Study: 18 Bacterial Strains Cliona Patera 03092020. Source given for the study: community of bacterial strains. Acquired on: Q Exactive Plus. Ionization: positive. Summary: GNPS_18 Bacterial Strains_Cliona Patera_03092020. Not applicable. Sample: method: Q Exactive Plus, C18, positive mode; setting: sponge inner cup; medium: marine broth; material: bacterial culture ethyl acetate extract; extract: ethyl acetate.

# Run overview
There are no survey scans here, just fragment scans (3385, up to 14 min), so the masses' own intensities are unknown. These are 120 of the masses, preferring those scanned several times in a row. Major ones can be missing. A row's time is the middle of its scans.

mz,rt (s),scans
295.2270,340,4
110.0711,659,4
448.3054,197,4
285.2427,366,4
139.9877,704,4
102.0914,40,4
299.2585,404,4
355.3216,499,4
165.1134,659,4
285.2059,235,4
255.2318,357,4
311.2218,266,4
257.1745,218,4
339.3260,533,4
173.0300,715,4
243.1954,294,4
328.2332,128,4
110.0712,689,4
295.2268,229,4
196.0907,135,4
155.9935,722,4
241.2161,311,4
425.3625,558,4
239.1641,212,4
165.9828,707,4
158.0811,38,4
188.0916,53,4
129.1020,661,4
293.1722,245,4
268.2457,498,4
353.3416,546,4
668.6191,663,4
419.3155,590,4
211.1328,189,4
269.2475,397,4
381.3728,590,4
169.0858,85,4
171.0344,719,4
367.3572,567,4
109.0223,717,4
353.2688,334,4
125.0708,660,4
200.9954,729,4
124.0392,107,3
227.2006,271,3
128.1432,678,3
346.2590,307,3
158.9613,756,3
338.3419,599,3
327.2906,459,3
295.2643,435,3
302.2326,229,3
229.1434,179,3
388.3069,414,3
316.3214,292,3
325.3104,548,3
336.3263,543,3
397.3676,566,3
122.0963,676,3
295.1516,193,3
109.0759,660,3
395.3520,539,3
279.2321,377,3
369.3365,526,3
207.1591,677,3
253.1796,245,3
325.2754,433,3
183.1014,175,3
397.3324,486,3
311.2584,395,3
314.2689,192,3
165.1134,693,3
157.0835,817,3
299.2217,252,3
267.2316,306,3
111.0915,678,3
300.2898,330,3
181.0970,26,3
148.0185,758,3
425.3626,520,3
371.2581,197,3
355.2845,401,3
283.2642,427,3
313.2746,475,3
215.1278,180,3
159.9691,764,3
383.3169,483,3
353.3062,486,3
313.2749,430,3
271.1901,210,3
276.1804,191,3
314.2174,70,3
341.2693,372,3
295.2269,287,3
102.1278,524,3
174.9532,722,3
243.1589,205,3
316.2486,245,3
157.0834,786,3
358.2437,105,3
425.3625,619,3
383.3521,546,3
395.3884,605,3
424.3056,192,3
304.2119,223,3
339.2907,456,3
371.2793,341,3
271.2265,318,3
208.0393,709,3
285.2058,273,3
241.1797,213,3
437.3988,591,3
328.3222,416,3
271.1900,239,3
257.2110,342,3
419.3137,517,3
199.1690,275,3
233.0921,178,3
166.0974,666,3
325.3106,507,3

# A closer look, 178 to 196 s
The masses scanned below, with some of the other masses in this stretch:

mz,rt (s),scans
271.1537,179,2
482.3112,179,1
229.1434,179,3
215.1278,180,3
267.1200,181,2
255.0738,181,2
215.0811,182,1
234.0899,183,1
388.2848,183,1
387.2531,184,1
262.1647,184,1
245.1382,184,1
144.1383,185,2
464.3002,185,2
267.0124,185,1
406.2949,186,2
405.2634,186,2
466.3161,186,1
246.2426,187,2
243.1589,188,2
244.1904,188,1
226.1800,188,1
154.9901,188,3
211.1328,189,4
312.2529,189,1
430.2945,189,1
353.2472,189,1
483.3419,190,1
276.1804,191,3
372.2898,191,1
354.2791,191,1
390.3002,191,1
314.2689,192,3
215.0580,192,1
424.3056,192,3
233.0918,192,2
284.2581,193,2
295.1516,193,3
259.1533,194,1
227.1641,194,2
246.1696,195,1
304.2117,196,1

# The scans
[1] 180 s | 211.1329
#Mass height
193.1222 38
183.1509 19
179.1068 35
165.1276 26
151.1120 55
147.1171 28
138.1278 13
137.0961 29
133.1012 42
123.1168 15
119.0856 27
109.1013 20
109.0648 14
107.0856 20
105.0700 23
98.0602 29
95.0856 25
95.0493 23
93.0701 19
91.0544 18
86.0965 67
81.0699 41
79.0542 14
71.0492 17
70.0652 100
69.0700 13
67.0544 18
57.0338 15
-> Precursor loses H2O to 193.1222, CH4O to 179.1068, C2H4O2 to 151.1120, CH2O2 + H2O to 147.1171. By mass alone: 151.1120 C10H15O+, 147.1171 C11H15+, 133.1012 C10H13+, 86.0965 C5H12N+, 81.0699 C6H9+. Possible markers: 86.0965 (leucine or isoleucine immonium).

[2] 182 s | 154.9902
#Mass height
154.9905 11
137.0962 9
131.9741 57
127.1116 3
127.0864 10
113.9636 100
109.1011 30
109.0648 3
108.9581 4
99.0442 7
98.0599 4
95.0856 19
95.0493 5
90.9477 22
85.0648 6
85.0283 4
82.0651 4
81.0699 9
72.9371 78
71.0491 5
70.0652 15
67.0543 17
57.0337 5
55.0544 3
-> Likely iron adduct ion: FeC4H7N2O+. Confidence 0.95.

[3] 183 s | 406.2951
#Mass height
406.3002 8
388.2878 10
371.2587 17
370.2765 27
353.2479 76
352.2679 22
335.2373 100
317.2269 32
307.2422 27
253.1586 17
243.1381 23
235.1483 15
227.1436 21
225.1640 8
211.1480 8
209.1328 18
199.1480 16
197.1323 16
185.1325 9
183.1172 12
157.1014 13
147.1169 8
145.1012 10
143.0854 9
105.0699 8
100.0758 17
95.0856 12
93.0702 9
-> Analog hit: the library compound | CC(CCC(=O)OCCN)C1CCC2C3C(O)CC4CC(O)CCC4(C)C3CC(=O)C12C | [M+H]+ | delta -44.0262 | -C2H4O. So [M+H]+ of C24H39NO4. Treat the relationship as a lead only.

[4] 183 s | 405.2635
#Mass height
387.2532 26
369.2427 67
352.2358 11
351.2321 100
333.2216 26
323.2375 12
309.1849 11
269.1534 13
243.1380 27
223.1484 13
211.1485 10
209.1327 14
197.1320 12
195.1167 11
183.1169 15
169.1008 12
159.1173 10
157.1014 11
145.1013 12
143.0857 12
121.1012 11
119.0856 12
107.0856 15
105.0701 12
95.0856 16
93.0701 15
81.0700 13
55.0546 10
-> Ion C24H37O5+, likely [M+H]+ of C24H36O5; structure open. Confidence 0.83.
Candidates for C24H36O5 [M+H]+, with the chance of each:
  12alpha-hydroxy-3,7-diketocholanic acid, CC(CCC(=O)O)C1CCC2C3C(=O)CC4CC(=O)CCC4(C)C3CC(O)C12C, p=0.15
  3alpha,12alpha-Dihydroxy-6-oxo-5beta-chol-7-en-24-oic Acid, CC(CCC(=O)O)C1CCC2C3=CC(=O)C4CC(O)CCC4(C)C3CC(O)C21C, p=0.09
  6,7-diketolithocholic acid, CC(CCC(=O)O)C1CCC2C3C(=O)C(=O)C4CC(O)CCC4(C)C3CCC12C, p=0.04
  3alpha-Hydroxy-1,7-dioxo-5beta-cholan-24-oic Acid, CC(CCC(=O)O)C1CCC2C3C(=O)CC4CC(O)CC(=O)C4(C)C3CCC12C, p=0.04
  2beta,3beta-Dihydroxy-6-oxo-5alpha-chol-7-en-24-oic acid, CC(CCC(=O)O)C1CCC2C3=CC(=O)C4CC(O)C(O)CC4(C)C3CCC21C, p=0.03
  something else, p=0.65

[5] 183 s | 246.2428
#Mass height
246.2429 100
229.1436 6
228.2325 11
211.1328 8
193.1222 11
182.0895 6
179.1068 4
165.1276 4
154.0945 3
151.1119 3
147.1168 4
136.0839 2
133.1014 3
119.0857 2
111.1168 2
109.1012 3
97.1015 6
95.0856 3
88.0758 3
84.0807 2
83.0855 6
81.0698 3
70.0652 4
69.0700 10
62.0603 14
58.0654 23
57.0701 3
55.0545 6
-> Ion C14H32NO2+, likely [M+H]+ of C14H31NO2; structure open. Confidence 0.92.
Candidates for C14H31NO2 [M+H]+, with the chance of each:
  2-hydroxy-N,N-dimethyldodecan-1-amine oxide, CCCCCCCCCCC(O)C[N+](C)(C)[O-], p=0.11
  something else, p=0.89

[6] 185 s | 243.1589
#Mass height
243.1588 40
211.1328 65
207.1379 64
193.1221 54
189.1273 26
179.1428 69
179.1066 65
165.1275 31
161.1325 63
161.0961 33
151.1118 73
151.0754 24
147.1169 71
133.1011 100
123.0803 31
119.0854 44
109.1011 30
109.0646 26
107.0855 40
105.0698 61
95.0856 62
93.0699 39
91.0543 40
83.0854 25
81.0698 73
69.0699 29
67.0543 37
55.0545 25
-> Composition C13H23O4+; not identified further. Confidence 1.00.

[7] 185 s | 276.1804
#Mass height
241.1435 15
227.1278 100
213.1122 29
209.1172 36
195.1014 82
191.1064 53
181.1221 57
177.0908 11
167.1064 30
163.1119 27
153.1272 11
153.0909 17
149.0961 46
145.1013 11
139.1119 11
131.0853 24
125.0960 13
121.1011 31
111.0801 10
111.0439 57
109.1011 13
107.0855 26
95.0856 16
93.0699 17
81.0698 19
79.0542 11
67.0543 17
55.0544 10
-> Ion C13H26NO5+, likely [M+NH4]+ of C13H22O5; structure open. A better scan would help confirm this. Confidence 0.83.
Candidates for C13H22O5 [M+NH4]+, with the chance of each:
  dimethyl 4-oxoundecanedioate, COC(=O)CCCCCCC(=O)CCC(=O)OC, p=0.35
  dimethyl 6-oxoundecanedioate, COC(=O)CCCCC(=O)CCCCC(=O)OC, p=0.07
  dimethyl 5-oxoundecanedioate, COC(=O)CCCCCC(=O)CCCC(=O)OC, p=0.05
  dimethyl 2-(4-oxobutyl)heptanedioate, COC(=O)CCCCC(CCCC=O)C(=O)OC, p=0.05
  something else, p=0.48

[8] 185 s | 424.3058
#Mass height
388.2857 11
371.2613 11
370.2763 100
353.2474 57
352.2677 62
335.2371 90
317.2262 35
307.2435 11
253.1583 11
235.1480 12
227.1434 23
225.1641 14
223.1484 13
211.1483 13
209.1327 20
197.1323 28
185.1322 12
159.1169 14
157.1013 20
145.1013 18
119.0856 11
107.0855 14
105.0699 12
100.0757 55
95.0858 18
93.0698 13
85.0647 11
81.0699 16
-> Ion C24H42NO5+, likely [M+H]+ of C24H41NO5; structure open. Confidence 0.81. Likely class: Steroids and steroid derivatives.
Candidates, with the chance of each:
  CC(CCC(N)=O)C1CCC2C3C(O)C(O)C4CC(O)CCC4(C)C3CC(O)C12C as [M+H]+ (in silico), p=0.06
  7-Ketodeoxycholic acid, CC(CCC(=O)O)C1CCC2C3C(=O)CC4CC(O)CCC4(C)C3CC(O)C12C as [M+NH4]+, p=0.04
  CC(CCC(=O)O)C1CCC2C3C(CC(O)C12C)C1(C)CCC(O)CC1CC3(N)O as [M+H]+, p=0.03
  something else, p=0.87

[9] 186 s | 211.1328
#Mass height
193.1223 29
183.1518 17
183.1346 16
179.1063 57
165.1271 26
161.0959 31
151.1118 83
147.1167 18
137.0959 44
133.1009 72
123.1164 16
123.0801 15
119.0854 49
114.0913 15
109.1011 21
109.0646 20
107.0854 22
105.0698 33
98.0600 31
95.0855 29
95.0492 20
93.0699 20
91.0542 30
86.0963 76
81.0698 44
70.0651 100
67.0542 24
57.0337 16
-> Precursor loses H2O to 193.1223, CH4O to 179.1063, CH2O2 to 165.1271, C2H4O2 to 151.1118. By mass alone: 133.1009 C10H13+, 119.0854 C9H11+, 105.0698 C8H9+, 86.0963 C5H12N+, 81.0698 C6H9+. Possible markers: 86.0963 (leucine or isoleucine immonium).

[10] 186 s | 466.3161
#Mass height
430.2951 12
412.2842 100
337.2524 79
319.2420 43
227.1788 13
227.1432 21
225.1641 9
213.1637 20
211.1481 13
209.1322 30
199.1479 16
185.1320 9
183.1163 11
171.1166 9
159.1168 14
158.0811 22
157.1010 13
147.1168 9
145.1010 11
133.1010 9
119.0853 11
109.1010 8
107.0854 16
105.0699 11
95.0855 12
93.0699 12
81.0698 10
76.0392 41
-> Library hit: glycocholic acid; C26H43NO6; [M+H]+; CC(CCC(=O)NCC(=O)O)C1CCC2C3C(O)CC4CC(O)CCC4(C)C3CC(O)C12C. Regioisomers cannot be ruled out by MS2.

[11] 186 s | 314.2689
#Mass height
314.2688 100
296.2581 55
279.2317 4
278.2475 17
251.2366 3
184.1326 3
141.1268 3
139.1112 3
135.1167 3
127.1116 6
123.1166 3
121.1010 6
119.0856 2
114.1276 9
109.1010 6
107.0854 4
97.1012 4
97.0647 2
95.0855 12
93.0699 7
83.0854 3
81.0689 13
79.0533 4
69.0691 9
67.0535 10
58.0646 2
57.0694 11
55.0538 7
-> Composition C18H36NO3+; not identified further. Confidence 0.99.

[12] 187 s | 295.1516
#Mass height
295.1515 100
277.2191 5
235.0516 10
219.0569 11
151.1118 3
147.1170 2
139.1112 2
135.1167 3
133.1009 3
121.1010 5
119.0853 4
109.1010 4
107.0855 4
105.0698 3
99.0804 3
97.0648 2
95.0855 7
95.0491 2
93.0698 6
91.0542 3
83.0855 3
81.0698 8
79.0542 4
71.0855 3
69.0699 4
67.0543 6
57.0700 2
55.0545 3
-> Ion formula probably C14H24NaO5+. A better scan would help confirm this. Confidence 0.75.

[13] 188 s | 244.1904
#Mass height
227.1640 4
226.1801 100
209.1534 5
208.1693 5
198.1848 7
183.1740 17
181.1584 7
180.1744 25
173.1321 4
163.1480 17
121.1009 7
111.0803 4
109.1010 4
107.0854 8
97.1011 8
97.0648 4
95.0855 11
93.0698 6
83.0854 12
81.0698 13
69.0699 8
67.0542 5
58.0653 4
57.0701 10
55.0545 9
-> Ion C13H26NO3+, likely [M+H]+ of C13H25NO3; structure open. Confidence 0.98.
Candidates for C13H25NO3 [M+H]+, with the chance of each:
  13-amino-13-oxotridecanoic acid, NC(=O)CCCCCCCCCCCC(=O)O (in silico), p=0.21
  something else, p=0.79

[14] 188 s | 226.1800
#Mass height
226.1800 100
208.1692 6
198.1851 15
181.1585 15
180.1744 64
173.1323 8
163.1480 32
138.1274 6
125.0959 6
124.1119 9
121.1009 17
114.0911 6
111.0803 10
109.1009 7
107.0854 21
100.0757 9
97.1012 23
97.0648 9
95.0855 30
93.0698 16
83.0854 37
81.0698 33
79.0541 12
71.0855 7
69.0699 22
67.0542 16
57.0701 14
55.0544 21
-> Appears at about the same time as scan 13, and together they fit one molecule, C13H25NO3, as [M+H]+ there and [M+H-H2O]+ here. The ion is then C13H24NO2+.

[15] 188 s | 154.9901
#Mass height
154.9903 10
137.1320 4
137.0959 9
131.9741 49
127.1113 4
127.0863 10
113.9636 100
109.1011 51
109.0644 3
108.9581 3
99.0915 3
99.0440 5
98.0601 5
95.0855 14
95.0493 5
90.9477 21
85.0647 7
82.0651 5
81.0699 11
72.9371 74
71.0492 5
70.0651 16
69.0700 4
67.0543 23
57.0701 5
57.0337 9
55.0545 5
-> Likely iron adduct ion: FeC4H7N2O+. Confidence 0.95.

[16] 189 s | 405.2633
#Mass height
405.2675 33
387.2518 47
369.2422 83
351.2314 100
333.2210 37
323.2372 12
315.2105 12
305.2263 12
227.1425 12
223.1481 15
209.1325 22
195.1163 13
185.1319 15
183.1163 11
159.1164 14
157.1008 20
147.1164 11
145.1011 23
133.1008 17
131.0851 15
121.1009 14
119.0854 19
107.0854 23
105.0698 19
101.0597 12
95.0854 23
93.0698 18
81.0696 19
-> Ion C24H37O5+, likely [M+H]+ of C24H36O5; structure open. Confidence 0.84.
Candidates for C24H36O5 [M+H]+, with the chance of each:
  12alpha-hydroxy-3,7-diketocholanic acid, CC(CCC(=O)O)C1CCC2C3C(=O)CC4CC(=O)CCC4(C)C3CC(O)C12C, p=0.15
  3alpha,12alpha-Dihydroxy-6-oxo-5beta-chol-7-en-24-oic Acid, CC(CCC(=O)O)C1CCC2C3=CC(=O)C4CC(O)CCC4(C)C3CC(O)C21C, p=0.09
  6,7-diketolithocholic acid, CC(CCC(=O)O)C1CCC2C3C(=O)C(=O)C4CC(O)CCC4(C)C3CCC12C, p=0.04
  3alpha-Hydroxy-1,7-dioxo-5beta-cholan-24-oic Acid, CC(CCC(=O)O)C1CCC2C3C(=O)CC4CC(O)CC(=O)C4(C)C3CCC12C, p=0.04
  2beta,3beta-Dihydroxy-6-oxo-5alpha-chol-7-en-24-oic acid, CC(CCC(=O)O)C1CCC2C3=CC(=O)C4CC(O)C(O)CC4(C)C3CCC21C, p=0.03
  something else, p=0.65

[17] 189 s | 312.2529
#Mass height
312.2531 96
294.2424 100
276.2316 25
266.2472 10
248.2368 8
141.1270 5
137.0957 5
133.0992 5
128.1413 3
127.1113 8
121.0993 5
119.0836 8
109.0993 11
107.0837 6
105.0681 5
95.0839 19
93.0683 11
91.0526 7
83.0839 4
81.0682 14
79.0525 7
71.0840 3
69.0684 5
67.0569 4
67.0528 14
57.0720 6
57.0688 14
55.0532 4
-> Composition C18H34NO3+; not identified further. Another ion of the same compound would help confirm this. Confidence 0.93.

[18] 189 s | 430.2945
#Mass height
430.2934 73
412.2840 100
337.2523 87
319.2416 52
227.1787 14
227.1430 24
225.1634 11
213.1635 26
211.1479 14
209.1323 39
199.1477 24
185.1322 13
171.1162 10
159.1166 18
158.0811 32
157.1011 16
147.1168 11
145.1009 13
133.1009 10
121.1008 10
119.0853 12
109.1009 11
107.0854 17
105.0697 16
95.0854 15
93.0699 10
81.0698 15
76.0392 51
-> Comes out with scan 10, and together they fit one molecule, C26H43NO6, as [M+H]+ there and [M+H-2H2O]+ here. That would make the ion C26H40NO4+.

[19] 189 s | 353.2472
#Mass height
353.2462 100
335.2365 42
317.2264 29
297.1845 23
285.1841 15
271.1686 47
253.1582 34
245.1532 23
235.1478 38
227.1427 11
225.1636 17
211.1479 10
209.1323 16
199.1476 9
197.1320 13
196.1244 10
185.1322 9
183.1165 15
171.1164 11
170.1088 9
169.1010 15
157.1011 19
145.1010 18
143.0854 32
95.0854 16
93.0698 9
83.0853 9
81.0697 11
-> Composition C24H33O2+; not identified further. Confidence 0.99.

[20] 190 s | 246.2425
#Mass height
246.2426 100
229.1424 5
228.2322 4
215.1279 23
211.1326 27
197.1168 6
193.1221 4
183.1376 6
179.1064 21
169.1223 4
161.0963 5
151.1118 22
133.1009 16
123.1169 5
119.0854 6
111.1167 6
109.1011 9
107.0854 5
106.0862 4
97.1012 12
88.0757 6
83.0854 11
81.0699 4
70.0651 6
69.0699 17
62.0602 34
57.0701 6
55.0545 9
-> Composition C14H32NO2+; not identified further. A better scan would help confirm this.

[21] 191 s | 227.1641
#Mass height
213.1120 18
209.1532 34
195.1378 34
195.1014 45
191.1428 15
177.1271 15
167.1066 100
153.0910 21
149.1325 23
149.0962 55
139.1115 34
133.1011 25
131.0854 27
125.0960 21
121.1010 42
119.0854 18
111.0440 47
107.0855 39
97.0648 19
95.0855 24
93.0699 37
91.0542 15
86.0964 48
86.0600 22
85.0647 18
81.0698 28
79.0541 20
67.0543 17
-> Precursor loses H2O to 209.1532, CH4O to 195.1378, 2 H2O to 191.1428. By mass alone: 149.1325 C11H17+, 107.0855 C8H11+, 95.0855 C7H11+, 93.0699 C7H9+, 81.0698 C6H9+.

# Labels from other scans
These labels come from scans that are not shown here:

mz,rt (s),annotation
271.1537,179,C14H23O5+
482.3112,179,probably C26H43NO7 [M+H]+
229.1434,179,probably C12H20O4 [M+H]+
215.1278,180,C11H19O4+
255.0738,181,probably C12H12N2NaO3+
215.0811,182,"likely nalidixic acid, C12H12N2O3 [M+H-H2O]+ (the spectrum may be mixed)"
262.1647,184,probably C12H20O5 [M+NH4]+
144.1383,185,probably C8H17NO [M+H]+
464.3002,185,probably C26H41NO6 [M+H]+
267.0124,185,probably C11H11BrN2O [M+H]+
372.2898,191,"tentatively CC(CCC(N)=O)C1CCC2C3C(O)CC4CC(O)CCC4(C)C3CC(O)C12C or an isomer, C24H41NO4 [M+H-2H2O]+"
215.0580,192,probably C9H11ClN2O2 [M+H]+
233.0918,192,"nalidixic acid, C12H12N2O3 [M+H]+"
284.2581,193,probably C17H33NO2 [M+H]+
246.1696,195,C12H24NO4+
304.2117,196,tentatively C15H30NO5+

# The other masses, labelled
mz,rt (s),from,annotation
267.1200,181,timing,probably [M+Na]+ of the molecule that gives 262.1647 (C12H20O5)
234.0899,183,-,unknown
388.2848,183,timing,probably [M+H-H2O]+ of the molecule that gives 406.2949 (C24H39NO4)
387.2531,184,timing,probably [M+H-H2O]+ of the molecule that gives 405.2634 (C24H36O5)
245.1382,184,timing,probably [M+H]+ of the molecule that gives 262.1647 (C12H20O5)
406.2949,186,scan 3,probably C24H39NO4 [M+H]+
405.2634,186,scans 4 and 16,probably C24H36O5 [M+H]+
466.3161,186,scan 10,"putatively glycocholic acid, C26H43NO6 [M+H]+"
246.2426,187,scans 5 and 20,probably C14H31NO2 [M+H]+
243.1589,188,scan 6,C13H23O4+
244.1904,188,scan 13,probably C13H25NO3 [M+H]+
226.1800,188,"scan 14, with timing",probably [M+H-H2O]+ of the molecule that gives 244.1904 (C13H25NO3)
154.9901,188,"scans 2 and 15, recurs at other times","probably an iron adduct ion (perhaps background, or a peak's tail)"
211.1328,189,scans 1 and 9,unknown
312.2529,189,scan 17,probably C18H34NO3+
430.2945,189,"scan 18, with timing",probably [M+H-2H2O]+ of the molecule that gives 466.3161 (putatively glycocholic acid)
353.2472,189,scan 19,C24H33O2+
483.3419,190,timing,probably [M+NH4]+ of the molecule that gives 466.3161 (putatively glycocholic acid)
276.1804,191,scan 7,probably C13H22O5 [M+NH4]+
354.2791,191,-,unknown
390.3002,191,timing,probably [M+H-H2O]+ of the molecule that gives 372.2898 (C24H41NO4)
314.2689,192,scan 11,C18H36NO3+
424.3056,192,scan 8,probably C24H41NO5 [M+H]+
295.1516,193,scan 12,tentatively C14H24NaO5+
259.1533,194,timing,probably [M+H]+ of the molecule that gives 276.1804 (C13H22O5)
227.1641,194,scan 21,unknown

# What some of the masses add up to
- At 184 s, 3 masses probably come from one molecule, C12H20O5: 262.1647 [M+NH4]+, 245.1382 [M+H]+ and 267.1200 [M+Na]+.
- At 186 s, 2 masses probably come from one molecule, C24H39NO4: 406.2949 [M+H]+ and 388.2848 [M+H-H2O]+.
- At 186 s, 2 masses probably come from one molecule, C24H36O5: 405.2634 [M+H]+ and 387.2531 [M+H-H2O]+.
- At 186 s, 3 masses probably come from one molecule, putatively glycocholic acid (C26H43NO6): 466.3161 [M+H]+, 483.3419 [M+NH4]+ and 430.2945 [M+H-2H2O]+.
- At 188 s, 2 masses probably come from one molecule, C13H25NO3: 244.1904 [M+H]+ and 226.1800 [M+H-H2O]+.
- At 191 s, 2 masses probably come from one molecule, C13H22O5: 276.1804 [M+NH4]+ and 259.1533 [M+H]+.
- At 191 s, 2 masses probably come from one molecule, tentatively CC(CCC(N)=O)C1CCC2C3C(O)CC4CC(O)CCC4(C)C3CC(O)C12C or an isomer (C24H41NO4): 372.2898 [M+H-2H2O]+ and 390.3002 [M+H-H2O]+.